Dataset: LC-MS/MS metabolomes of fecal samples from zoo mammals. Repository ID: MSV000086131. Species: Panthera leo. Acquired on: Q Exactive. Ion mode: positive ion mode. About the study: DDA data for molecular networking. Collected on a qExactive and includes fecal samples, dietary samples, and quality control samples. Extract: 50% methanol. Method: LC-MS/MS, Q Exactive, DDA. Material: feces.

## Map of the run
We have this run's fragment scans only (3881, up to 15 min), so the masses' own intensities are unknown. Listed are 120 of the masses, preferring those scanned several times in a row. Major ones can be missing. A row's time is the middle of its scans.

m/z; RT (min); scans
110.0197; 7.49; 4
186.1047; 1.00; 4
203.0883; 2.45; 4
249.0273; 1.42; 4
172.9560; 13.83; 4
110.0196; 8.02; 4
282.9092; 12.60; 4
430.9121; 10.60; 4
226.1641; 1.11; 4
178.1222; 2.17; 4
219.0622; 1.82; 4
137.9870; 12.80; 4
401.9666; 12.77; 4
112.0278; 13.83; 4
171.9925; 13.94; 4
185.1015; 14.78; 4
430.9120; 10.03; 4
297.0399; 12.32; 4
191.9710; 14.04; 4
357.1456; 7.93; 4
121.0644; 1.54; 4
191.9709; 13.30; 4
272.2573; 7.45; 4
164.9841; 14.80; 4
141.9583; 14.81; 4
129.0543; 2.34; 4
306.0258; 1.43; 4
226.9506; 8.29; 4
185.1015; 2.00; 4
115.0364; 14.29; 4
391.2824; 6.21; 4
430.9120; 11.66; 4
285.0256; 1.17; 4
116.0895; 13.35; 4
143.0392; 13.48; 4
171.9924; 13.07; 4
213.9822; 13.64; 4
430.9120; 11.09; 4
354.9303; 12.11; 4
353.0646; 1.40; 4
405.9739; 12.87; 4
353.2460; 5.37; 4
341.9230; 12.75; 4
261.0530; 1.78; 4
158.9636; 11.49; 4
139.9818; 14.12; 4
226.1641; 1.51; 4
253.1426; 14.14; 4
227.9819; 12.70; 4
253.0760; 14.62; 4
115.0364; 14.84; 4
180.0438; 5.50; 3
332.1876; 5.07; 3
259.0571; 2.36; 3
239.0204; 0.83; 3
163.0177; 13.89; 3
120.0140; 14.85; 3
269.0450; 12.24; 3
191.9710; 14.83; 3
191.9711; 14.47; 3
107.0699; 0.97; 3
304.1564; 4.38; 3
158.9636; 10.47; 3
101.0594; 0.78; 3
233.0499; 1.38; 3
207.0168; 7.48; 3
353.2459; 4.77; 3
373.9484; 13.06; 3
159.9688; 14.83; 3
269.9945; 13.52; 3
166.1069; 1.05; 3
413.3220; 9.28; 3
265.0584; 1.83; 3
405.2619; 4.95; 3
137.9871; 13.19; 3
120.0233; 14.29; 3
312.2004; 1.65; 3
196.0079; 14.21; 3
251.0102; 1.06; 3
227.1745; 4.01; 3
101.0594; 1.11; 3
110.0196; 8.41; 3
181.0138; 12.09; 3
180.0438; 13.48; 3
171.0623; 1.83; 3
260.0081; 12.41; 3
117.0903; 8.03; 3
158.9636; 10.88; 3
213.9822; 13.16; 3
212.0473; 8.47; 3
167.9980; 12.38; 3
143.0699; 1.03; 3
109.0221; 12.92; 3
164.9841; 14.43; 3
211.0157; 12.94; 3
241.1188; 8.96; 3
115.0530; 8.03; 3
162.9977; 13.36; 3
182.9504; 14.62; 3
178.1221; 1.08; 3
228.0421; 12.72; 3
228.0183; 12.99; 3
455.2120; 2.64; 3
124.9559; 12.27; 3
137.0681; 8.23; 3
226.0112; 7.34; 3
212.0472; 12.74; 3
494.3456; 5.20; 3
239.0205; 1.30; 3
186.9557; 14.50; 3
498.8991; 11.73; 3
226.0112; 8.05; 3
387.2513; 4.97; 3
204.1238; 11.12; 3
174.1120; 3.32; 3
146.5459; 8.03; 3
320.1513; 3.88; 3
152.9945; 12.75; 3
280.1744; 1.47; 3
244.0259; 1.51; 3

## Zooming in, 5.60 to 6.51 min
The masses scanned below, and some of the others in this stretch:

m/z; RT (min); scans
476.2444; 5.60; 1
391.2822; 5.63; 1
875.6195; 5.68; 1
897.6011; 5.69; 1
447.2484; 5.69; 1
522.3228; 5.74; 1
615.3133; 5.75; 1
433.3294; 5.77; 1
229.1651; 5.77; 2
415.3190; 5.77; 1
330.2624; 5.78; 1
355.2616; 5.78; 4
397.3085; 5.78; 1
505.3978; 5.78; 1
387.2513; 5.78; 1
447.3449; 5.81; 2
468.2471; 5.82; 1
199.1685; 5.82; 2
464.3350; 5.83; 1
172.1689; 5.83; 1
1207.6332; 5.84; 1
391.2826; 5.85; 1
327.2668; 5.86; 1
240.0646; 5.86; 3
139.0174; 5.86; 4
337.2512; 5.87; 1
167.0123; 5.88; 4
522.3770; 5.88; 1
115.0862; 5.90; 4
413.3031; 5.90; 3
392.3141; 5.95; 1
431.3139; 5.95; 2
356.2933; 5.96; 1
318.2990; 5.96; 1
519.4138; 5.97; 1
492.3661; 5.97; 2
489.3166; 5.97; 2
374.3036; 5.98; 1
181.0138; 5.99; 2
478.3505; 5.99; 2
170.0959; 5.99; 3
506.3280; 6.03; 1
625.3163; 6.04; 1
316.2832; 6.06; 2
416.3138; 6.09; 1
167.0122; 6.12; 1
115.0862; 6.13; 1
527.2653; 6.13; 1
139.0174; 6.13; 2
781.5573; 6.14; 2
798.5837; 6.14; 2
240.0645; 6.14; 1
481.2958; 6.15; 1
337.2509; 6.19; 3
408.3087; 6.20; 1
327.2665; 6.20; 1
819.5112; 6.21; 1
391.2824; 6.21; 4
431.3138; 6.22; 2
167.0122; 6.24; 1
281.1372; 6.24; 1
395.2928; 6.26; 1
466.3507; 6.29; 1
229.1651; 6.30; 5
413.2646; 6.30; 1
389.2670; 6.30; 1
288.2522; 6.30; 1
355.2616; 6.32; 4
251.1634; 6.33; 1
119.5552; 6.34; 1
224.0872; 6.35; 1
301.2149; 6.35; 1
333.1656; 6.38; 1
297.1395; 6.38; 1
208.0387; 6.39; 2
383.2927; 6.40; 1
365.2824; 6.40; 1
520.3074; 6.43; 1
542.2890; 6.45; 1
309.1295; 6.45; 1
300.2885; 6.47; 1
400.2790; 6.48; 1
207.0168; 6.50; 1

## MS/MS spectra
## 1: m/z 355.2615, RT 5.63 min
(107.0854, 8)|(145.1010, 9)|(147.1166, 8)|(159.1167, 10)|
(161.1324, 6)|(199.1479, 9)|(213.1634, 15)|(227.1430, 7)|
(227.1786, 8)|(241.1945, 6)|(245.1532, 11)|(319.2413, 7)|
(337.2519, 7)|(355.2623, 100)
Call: Ion formula C24H35O2+; adduct and structure open.
Peak assignments: 107.0854 = C8H11+ | 145.1010 = C11H13+ | 147.1166 = C11H15+ | 159.1167 = C12H15+ loss of C12H20O2 | 161.1324 = C12H17+ loss of C12H18O2 | 199.1479 = C15H19+ loss of C9H16O2 | 213.1634 = C16H21+ loss of C8H14O2 | 227.1430 = C16H19O+ loss of C8H16O | 227.1786 = C17H23+ loss of C7H12O2 | 241.1945 = C18H25+ loss of C6H10O2 | 245.1532 = C16H21O2+ loss of C8H14 | 319.2413 = C24H31+ loss of 2 H2O | 337.2519 = C24H33O+ loss of H2O | 355.2623 = C24H35O2+ (precursor)

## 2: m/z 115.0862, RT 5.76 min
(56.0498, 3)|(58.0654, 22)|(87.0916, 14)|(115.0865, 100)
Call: [M+H]+ of C5H10N2O; best candidate, uncertain: 1,3-Dimethyl-2-imidazolidinone, CN1CCN(C)C1=O.
Structure candidates for C5H10N2O [M+H]+, most likely first: 0.68 1,3-Dimethyl-2-imidazolidinone, CN1CCN(C)C1=O | 0.07 1-methylpiperazin-2-one, CN1CCNCC1=O | 0.25 something else
Peak assignments: 56.0498 = C3H6N+ loss of C2H5NO | 58.0654 = C3H8N+ loss of C2H3NO | 87.0916 = C4H11N2+ loss of CO | 115.0865 = C5H11N2O+ (precursor)

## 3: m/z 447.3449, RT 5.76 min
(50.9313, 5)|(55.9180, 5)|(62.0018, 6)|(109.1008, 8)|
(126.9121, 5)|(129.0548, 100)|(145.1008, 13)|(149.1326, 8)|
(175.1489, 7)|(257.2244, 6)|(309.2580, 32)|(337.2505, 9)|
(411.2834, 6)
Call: Tentative composition C28H47O4+.
Structure candidates for C28H46O4 [M+H]+, most likely first: 0.05 CC(CCC(=O)OC(C)(C)C)C1CCC2C3CCC4CC(O)CCC4(C)C3CC(=O)C12C (in silico) | 0.04 CCCCOC(=O)CCC(C)C1CCC2C3CCC4CC(O)CCC4(C)C3CC(=O)C12C (in silico) | 0.03 CC(C)COC(=O)CCC(C)C1CCC2C3CCC4CC(O)CCC4(C)C3CC(=O)C12C (in silico) | 0.88 something else
Peak assignments: 109.1008 = C8H13+ | 129.0548 = C6H9O3+ | 145.1008 = C11H13+ | 149.1326 = C11H17+ | 175.1489 = C13H19+

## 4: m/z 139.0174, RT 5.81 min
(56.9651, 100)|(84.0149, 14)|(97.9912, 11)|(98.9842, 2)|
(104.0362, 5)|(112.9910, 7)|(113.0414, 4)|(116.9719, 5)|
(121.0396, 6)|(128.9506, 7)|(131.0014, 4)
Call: Probably not a sample metabolite as such: calcium adduct ion, CaC4H7N2O+.

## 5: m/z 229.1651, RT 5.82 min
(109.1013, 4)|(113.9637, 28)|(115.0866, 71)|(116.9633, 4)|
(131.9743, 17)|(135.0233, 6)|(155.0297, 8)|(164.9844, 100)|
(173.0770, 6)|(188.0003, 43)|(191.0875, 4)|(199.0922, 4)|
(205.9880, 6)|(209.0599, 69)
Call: Ion formula C10H21N4O2+; adduct and structure open. This scan alone may not settle the call. Some main peaks are unassigned, so the spectrum may be mixed.

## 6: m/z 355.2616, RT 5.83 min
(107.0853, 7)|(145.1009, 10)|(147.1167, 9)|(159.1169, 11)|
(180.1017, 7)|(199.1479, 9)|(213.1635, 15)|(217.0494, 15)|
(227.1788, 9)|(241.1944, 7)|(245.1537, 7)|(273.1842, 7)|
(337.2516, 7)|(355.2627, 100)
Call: Mass differences fit H2O to 337.2516. Low-mass fragments fit 159.1169 C12H15+, 147.1167 C11H15+, 145.1009 C11H13+, 107.0853 C8H11+.

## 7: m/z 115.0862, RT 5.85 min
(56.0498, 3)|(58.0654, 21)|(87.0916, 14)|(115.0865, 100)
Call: [M+H]+ of C5H10N2O; best candidate, uncertain: 1,3-Dimethyl-2-imidazolidinone, CN1CCN(C)C1=O.
Structure candidates for C5H10N2O [M+H]+, most likely first: 0.68 1,3-Dimethyl-2-imidazolidinone, CN1CCN(C)C1=O | 0.07 1-methylpiperazin-2-one, CN1CCNCC1=O | 0.25 something else
Peak assignments: 56.0498 = C3H6N+ loss of C2H5NO | 58.0654 = C3H8N+ loss of C2H3NO | 87.0916 = C4H11N2+ loss of CO | 115.0865 = C5H11N2O+ (precursor)

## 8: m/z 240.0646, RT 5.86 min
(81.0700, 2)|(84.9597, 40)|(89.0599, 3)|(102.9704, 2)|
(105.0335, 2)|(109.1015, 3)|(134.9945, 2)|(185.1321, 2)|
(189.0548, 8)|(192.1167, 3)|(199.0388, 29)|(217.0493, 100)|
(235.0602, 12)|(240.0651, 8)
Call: Probably not a sample metabolite as such: calcium adduct ion, CaC8H14N3O3+.

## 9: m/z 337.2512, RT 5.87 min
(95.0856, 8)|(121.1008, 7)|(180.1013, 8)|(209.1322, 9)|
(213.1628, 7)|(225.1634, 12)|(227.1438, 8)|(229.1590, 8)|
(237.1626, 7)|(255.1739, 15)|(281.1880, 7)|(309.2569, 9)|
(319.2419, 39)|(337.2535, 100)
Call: Tentative composition C24H33O+. This scan alone may not settle the call.
Peak assignments: 95.0856 = C7H11+ | 121.1008 = C9H13+ | 209.1322 = C16H17+ loss of C8H16O | 213.1628 = C16H21+ loss of C8H12O | 225.1634 = C17H21+ loss of C7H12O | 227.1438 = C16H19O+ loss of C8H14 | 229.1590 = C16H21O+ loss of C8H12 | 237.1626 = C18H21+ loss of C6H12O | 255.1739 = C18H23O+ loss of C6H10 | 309.2569 = C23H33+ loss of CO | 319.2419 = C24H31+ loss of H2O | 337.2535 = C24H33O+ (precursor)

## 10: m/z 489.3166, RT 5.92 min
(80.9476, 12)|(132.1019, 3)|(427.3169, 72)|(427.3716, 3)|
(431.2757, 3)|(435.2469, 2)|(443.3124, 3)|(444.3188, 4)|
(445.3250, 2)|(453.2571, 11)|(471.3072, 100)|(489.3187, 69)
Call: Ion C27H46NaO6+, likely [M+Na]+ of C27H46O6; structure open. Class: Steroids and steroid derivatives.
Structure candidates for C27H46O6 [M+Na]+, most likely first: 0.07 CC(CCC(O)C(C)C(=O)O)C1CCC2C3C(O)CC4CC(O)CCC4(C)C3CC(O)C12C | 0.05 CC(CCCC(C)(O)C(=O)O)C1CCC2C3C(O)CC4CC(O)CCC4(C)C3CC(O)C12C | 0.88 something else
Peak assignments: 427.3169 = C26H44NaO3+ loss of CH2O3 | 471.3072 = C27H44NaO5+ loss of H2O | 489.3187 = C27H46NaO6+ (precursor)

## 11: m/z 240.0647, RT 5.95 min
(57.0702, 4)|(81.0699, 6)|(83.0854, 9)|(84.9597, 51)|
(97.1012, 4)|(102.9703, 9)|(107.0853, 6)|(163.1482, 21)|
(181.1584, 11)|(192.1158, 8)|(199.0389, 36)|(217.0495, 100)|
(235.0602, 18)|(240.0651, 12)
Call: Probably not a sample metabolite as such: calcium adduct ion, CaC8H14N3O3+.

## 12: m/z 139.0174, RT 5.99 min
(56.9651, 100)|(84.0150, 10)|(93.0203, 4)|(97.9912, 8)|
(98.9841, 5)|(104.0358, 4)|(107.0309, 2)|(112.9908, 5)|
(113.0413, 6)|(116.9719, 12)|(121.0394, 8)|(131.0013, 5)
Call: Probably not a sample metabolite as such: calcium adduct ion, CaC4H7N2O+.

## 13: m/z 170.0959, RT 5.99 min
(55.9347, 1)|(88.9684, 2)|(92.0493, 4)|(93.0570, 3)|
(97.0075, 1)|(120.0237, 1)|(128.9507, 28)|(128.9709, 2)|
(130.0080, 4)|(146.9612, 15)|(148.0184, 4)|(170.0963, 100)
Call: Tentative composition C12H12N+.

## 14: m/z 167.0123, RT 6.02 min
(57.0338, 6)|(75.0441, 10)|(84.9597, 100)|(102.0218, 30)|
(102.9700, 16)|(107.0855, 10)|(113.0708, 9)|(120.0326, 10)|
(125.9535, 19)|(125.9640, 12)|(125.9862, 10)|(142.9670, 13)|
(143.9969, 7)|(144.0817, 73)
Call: Probably not a sample metabolite as such: calcium adduct ion, CaC5H7N2O2+.

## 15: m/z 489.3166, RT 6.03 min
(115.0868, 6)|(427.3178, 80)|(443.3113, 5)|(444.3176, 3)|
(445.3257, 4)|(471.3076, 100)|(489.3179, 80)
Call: Ion C27H46NaO6+, likely [M+Na]+ of C27H46O6; structure open. Class: Steroids and steroid derivatives.
Structure candidates for C27H46O6 [M+Na]+, most likely first: 0.07 CC(CCC(O)C(C)C(=O)O)C1CCC2C3C(O)CC4CC(O)CCC4(C)C3CC(O)C12C | 0.05 CC(CCCC(C)(O)C(=O)O)C1CCC2C3C(O)CC4CC(O)CCC4(C)C3CC(O)C12C | 0.88 something else
Peak assignments: 427.3178 = C26H44NaO3+ loss of CH2O3 | 471.3076 = C27H44NaO5+ loss of H2O | 489.3179 = C27H46NaO6+ (precursor)

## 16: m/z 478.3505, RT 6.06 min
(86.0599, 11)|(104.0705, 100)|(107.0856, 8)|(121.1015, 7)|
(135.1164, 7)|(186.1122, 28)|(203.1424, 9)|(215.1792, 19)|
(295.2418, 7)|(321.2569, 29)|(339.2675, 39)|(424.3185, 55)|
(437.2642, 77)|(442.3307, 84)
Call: Ion C28H48NO5+, likely [M+H]+ of C28H47NO5; structure open. Class: Steroids and steroid derivatives.
Structure candidates for C28H47NO5 [M+H]+, most likely first: 0.06 CCOC(=O)CNC(=O)CCC(C)C1CCC2C3CCC4CC(O)CCC4(C)C3CC(O)C12C | 0.06 gamma-aminobutyroursodeoxycholic acid, CC(CCC(=O)NCCCC(=O)O)C1CCC2C3C(O)CC4CC(O)CCC4(C)C3CCC12C | 0.03 CCC(NC(=O)CCC(C)C1CCC2C3CCC4CC(O)CCC4(C)C3CC(O)C12C)C(=O)O (in silico) | 0.85 something else
Peak assignments: 86.0599 = C4H8NO+ | 104.0705 = C4H10NO2+ | 107.0856 = C8H11+ | 121.1015 = C9H13+ | 135.1164 = C10H15+ | 186.1122 = C9H16NO3+ | 203.1424 = C14H19O+ | 215.1792 = C16H23+ | 424.3185 = C25H44O5+• | 442.3307 = C28H44NO3+ loss of 2 H2O

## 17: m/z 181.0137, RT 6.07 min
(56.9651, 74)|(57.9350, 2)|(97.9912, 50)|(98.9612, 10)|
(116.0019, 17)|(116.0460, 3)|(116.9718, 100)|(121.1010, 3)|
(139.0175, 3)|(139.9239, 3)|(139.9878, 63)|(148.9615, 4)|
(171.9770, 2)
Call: Likely inorganic or metal-containing ion.

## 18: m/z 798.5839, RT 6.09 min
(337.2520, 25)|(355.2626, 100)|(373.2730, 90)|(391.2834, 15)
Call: [2M+NH4]+ of C24H38O4; a weak lead is 12-Ketolithocholic acid, CC(CCC(=O)O)C1CCC2C3CCC4CC(O)CCC4(C)C3CC(=O)C12C or something close to it. This ion alone may not settle the call.
Peak assignments: 337.2520 = C24H33O+ | 355.2626 = C24H35O2+ | 373.2730 = C24H37O3+ | 391.2834 = C24H39O4+

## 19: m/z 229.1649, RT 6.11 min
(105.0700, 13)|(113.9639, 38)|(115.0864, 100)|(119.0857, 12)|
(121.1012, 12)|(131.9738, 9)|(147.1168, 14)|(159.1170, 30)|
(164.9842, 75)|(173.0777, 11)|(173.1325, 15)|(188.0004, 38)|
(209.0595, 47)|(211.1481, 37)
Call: Ion formula C10H21N4O2+; adduct and structure open. This scan alone may not settle the call.

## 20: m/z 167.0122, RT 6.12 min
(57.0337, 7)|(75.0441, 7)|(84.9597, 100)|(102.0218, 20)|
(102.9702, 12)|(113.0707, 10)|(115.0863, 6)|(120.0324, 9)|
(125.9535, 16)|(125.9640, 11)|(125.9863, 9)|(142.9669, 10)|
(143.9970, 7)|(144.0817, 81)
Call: Probably not a sample metabolite as such: calcium adduct ion, CaC5H7N2O2+.

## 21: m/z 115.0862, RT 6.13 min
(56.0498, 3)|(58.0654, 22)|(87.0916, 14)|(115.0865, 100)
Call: [M+H]+ of C5H10N2O; best candidate, uncertain: 1,3-Dimethyl-2-imidazolidinone, CN1CCN(C)C1=O.
Structure candidates for C5H10N2O [M+H]+, most likely first: 0.68 1,3-Dimethyl-2-imidazolidinone, CN1CCN(C)C1=O | 0.07 1-methylpiperazin-2-one, CN1CCNCC1=O | 0.25 something else
Peak assignments: 56.0498 = C3H6N+ loss of C2H5NO | 58.0654 = C3H8N+ loss of C2H3NO | 87.0916 = C4H11N2+ loss of CO | 115.0865 = C5H11N2O+ (precursor)

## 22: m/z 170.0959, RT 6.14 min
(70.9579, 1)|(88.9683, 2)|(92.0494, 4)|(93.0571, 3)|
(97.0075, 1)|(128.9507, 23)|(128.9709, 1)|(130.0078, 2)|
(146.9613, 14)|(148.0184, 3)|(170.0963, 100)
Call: Tentative composition C12H12N+.

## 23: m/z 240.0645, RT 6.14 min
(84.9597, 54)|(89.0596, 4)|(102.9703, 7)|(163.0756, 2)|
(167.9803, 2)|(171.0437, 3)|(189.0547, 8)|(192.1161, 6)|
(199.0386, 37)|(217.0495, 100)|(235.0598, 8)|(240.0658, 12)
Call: Probably not a sample metabolite as such: calcium adduct ion, CaC8H14N3O3+.

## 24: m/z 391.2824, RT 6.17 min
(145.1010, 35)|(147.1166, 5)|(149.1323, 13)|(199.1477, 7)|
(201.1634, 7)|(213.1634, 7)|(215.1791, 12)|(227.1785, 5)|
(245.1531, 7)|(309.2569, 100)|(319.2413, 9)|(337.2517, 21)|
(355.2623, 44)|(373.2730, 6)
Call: Comes out with scan 18, and the two masses fit one molecule, C24H38O4, as [2M+NH4]+ there and [M+H]+ here. C24H38O4, seen as [M+H]+. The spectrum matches 12-Ketolithocholic acid, CC(CCC(=O)O)C1CCC2C3CCC4CC(O)CCC4(C)C3CC(=O)C12C (MSI level 2).
Peak assignments: 145.1010 = C11H13+ | 147.1166 = C11H15+ | 149.1323 = C11H17+ | 199.1477 = C15H19+ loss of C9H20O4 | 201.1634 = C15H21+ loss of C9H18O4 | 213.1634 = C16H21+ loss of C8H18O4 | 215.1791 = C16H23+ loss of C8H16O4 | 227.1785 = C17H23+ loss of C7H16O4 | 245.1531 = C16H21O2+ loss of C8H18O2 | 309.2569 = C23H33+ | 319.2413 = C24H31+ | 337.2517 = C24H33O+ loss of 3 H2O | 355.2623 = C24H35O2+ loss of 2 H2O | 373.2730 = C24H37O3+ loss of H2O

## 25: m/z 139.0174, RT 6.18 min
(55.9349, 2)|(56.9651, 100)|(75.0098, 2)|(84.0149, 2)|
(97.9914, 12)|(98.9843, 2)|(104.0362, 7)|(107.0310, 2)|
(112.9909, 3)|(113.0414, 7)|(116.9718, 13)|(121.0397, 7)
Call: Probably not a sample metabolite as such: calcium adduct ion, CaC4H7N2O+.

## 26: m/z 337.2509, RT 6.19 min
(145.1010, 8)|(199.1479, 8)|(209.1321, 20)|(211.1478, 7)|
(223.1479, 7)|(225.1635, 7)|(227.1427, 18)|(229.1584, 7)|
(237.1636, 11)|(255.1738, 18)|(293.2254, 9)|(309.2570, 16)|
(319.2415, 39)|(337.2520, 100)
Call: Ion formula C24H33O+; adduct and structure open. This scan alone may not settle the call.
Peak assignments: 145.1010 = C11H13+ loss of C13H20O | 199.1479 = C15H19+ loss of C9H14O | 209.1321 = C16H17+ loss of C8H16O | 211.1478 = C16H19+ loss of C8H14O | 223.1479 = C17H19+ loss of C7H14O | 225.1635 = C17H21+ loss of C7H12O | 227.1427 = C16H19O+ loss of C8H14 | 229.1584 = C16H21O+ loss of C8H12 | 237.1636 = C18H21+ loss of C6H12O | 255.1738 = C18H23O+ loss of C6H10 | 293.2254 = C22H29+ loss of C2H4O | 309.2570 = C23H33+ loss of CO | 319.2415 = C24H31+ loss of H2O | 337.2520 = C24H33O+ (precursor)

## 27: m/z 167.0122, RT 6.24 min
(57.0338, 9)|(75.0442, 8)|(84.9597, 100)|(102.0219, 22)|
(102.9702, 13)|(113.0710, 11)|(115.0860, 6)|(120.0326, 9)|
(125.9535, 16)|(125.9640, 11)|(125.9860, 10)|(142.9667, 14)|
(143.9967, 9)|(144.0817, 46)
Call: Probably not a sample metabolite as such: calcium adduct ion, CaC5H7N2O2+.

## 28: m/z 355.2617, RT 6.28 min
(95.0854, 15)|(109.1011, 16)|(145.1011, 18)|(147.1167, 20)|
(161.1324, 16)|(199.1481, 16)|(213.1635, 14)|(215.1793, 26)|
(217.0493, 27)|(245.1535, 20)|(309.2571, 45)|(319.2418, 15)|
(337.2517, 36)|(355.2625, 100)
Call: Ion C24H35O2+, likely [M+H-2H2O]+ of C24H38O4; structure open. Class: Steroids and steroid derivatives.
Structure candidates for C24H38O4 [M+H-2H2O]+, most likely first: 0.25 12-Ketolithocholic acid, CC(CCC(=O)O)C1CCC2C3CCC4CC(O)CCC4(C)C3CC(=O)C12C | 0.75 something else
Peak assignments: 95.0854 = C7H11+ | 109.1011 = C8H13+ | 145.1011 = C11H13+ | 147.1167 = C11H15+ | 161.1324 = C12H17+ loss of C12H18O2 | 199.1481 = C15H19+ loss of C9H16O2 | 213.1635 = C16H21+ loss of C8H14O2 | 215.1793 = C16H23+ loss of C8H12O2 | 245.1535 = C16H21O2+ loss of C8H14 | 309.2571 = C23H33+ loss of CH2O2 | 319.2418 = C24H31+ loss of 2 H2O | 337.2517 = C24H33O+ loss of H2O | 355.2625 = C24H35O2+ (precursor)

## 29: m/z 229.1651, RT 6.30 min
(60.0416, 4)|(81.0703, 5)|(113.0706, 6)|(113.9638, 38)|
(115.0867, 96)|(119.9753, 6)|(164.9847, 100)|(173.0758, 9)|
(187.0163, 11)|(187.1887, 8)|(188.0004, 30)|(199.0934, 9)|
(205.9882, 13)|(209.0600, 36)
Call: Ion formula C10H21N4O2+; adduct and structure open. This scan alone may not settle the call. Some main peaks are unassigned, so the spectrum may be mixed.

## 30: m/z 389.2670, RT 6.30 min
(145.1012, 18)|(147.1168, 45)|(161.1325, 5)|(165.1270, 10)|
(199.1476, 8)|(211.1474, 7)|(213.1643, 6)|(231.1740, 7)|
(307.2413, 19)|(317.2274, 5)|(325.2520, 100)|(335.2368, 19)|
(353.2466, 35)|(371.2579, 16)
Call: [M+H]+ of C24H36O4; best candidate, uncertain: 3,12-Diketocholanic acid, CC(CCC(=O)O)C1CCC2C3CCC4CC(=O)CCC4(C)C3CC(=O)C12C. Class: Steroids and steroid derivatives.
Structure candidates for C24H36O4 [M+H]+, most likely first: 0.65 3,12-Diketocholanic acid, CC(CCC(=O)O)C1CCC2C3CCC4CC(=O)CCC4(C)C3CC(=O)C12C | 0.04 3,7-Diketocholanic acid, CC(CCC(=O)O)C1CCC2C3C(=O)CC4CC(=O)CCC4(C)C3CCC12C | 0.31 something else
Peak assignments: 145.1012 = C11H13+ | 147.1168 = C11H15+ | 161.1325 = C12H17+ | 165.1270 = C11H17O+ | 199.1476 = C15H19+ loss of C9H18O4 | 211.1474 = C16H19+ loss of C8H18O4 | 213.1643 = C16H21+ loss of C8H16O4 | 231.1740 = C16H23O+ loss of C8H14O3 | 307.2413 = C23H31+ | 325.2520 = C23H33O+ loss of CH2O2 + H2O | 335.2368 = C24H31O+ loss of 3 H2O | 353.2466 = C24H33O2+ loss of 2 H2O | 371.2579 = C24H35O3+ loss of H2O

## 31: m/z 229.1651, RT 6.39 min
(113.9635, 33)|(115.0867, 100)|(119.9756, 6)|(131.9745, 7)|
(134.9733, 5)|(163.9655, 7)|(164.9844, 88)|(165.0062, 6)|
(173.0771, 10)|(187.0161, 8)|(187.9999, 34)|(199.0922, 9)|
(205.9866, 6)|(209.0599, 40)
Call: Ion formula C10H21N4O2+; adduct and structure open. This scan alone may not settle the call. Some main peaks are unassigned, so the spectrum may be mixed.

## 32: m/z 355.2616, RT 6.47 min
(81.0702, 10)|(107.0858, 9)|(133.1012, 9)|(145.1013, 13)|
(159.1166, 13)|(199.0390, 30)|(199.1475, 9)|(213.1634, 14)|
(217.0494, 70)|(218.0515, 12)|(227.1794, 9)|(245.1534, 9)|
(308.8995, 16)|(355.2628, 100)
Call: Ion C24H35O2+, likely [M+H-2H2O]+ of C24H38O4; structure open.

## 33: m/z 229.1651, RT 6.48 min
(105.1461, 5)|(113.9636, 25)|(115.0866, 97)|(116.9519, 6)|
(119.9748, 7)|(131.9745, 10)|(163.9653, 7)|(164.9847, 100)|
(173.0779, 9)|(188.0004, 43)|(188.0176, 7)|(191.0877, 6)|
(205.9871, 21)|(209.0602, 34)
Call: Ion formula C10H21N4O2+; adduct and structure open. This scan alone may not settle the call. Some main peaks are unassigned, so the spectrum may be mixed.

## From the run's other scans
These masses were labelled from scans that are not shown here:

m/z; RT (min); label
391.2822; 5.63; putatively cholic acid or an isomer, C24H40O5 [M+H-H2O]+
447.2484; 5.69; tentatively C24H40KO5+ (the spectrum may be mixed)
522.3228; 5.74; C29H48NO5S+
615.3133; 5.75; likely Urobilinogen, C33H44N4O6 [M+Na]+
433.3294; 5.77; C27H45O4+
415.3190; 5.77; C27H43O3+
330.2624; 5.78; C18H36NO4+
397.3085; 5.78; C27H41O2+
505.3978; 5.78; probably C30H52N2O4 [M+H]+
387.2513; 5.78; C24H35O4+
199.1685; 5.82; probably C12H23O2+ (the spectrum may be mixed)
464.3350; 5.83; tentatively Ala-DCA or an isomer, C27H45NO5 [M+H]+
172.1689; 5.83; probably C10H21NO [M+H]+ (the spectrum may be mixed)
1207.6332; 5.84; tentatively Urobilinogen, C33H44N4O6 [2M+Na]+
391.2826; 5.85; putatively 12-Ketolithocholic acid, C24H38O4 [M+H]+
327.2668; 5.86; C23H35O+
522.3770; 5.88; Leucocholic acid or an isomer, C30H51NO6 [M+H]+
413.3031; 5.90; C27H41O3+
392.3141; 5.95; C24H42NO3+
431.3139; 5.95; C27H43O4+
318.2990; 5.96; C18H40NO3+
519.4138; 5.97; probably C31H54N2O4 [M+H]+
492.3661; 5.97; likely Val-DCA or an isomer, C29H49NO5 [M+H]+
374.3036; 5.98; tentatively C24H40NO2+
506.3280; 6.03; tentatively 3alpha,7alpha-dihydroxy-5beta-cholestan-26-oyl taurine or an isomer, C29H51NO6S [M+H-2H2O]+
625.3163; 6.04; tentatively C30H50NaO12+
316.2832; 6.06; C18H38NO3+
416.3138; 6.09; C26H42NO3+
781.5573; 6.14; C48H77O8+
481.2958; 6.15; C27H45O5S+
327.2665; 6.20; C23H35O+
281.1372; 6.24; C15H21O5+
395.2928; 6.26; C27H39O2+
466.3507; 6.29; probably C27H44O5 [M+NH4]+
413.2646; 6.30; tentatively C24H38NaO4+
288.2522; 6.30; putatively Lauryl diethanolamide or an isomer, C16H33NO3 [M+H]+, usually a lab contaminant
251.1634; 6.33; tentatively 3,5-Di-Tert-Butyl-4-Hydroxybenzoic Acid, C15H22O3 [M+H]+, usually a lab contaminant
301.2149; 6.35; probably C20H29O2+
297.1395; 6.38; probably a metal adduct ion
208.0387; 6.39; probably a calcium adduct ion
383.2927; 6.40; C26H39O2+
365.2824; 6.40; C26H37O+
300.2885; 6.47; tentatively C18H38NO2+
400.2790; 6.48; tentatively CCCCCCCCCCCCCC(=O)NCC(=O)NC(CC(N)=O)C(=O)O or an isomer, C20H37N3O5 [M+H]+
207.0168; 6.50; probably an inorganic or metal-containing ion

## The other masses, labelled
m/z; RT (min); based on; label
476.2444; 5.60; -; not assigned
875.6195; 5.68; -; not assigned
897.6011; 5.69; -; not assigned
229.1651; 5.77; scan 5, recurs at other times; probably C10H21N4O2+ (the spectrum may be mixed) (perhaps background, or a peak's tail)
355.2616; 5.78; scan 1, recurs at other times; C24H35O2+ (perhaps background, or a peak's tail)
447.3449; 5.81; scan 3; tentatively C28H47O4+
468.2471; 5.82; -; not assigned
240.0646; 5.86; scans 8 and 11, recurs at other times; probably a calcium adduct ion (perhaps background, or a peak's tail)
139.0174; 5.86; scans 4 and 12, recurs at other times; probably a calcium adduct ion (perhaps background, or a peak's tail)
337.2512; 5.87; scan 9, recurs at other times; tentatively C24H33O+ (perhaps background, or a peak's tail)
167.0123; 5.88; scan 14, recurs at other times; probably a calcium adduct ion (perhaps background, or a peak's tail)
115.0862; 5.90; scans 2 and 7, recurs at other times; tentatively 1,3-Dimethyl-2-imidazolidinone, C5H10N2O [M+H]+ (perhaps background, or a peak's tail)
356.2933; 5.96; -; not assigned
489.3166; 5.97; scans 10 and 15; probably C27H46O6 [M+Na]+
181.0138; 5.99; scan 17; probably an inorganic or metal-containing ion
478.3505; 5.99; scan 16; probably C28H47NO5 [M+H]+
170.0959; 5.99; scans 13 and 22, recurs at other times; tentatively C12H12N+ (perhaps background, or a peak's tail)
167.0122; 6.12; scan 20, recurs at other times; probably a calcium adduct ion (perhaps background, or a peak's tail)
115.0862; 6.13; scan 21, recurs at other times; tentatively 1,3-Dimethyl-2-imidazolidinone, C5H10N2O [M+H]+ (perhaps background, or a peak's tail)
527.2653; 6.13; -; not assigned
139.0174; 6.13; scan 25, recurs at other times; probably a calcium adduct ion (perhaps background, or a peak's tail)
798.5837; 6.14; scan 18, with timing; probably [2M+NH4]+ of the molecule that gives 391.2824 (putatively 12-Ketolithocholic acid)
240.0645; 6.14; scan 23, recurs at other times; probably a calcium adduct ion (perhaps background, or a peak's tail)
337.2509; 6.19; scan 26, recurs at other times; probably C24H33O+ (perhaps background, or a peak's tail)
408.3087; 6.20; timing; probably [M+NH4]+ of the molecule that gives 391.2824 (putatively 12-Ketolithocholic acid)
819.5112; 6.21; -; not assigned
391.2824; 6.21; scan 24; putatively 12-Ketolithocholic acid, C24H38O4 [M+H]+
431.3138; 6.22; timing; probably [M+H-H2O]+ of the molecule that gives 466.3507 (C27H44O5)
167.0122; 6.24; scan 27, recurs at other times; probably a calcium adduct ion (perhaps background, or a peak's tail)
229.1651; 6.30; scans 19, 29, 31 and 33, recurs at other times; probably C10H21N4O2+ (perhaps background, or a peak's tail)
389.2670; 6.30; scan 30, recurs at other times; tentatively 3,12-Diketocholanic acid, C24H36O4 [M+H]+ (perhaps background, or a peak's tail)
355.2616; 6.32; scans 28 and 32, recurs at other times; probably C24H38O4 [M+H-2H2O]+ (perhaps background, or a peak's tail)
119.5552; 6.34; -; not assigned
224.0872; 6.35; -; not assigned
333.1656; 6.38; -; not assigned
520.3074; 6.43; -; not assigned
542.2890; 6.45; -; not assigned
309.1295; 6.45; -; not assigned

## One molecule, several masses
- At 6.21 min, 3 masses probably come from one molecule, putatively 12-Ketolithocholic acid (C24H38O4): 391.2824 [M+H]+, 408.3087 [M+NH4]+ and 798.5837 [2M+NH4]+.
- At 6.29 min, 2 masses probably come from one molecule, C27H44O5: 466.3507 [M+NH4]+ and 431.3138 [M+H-H2O]+.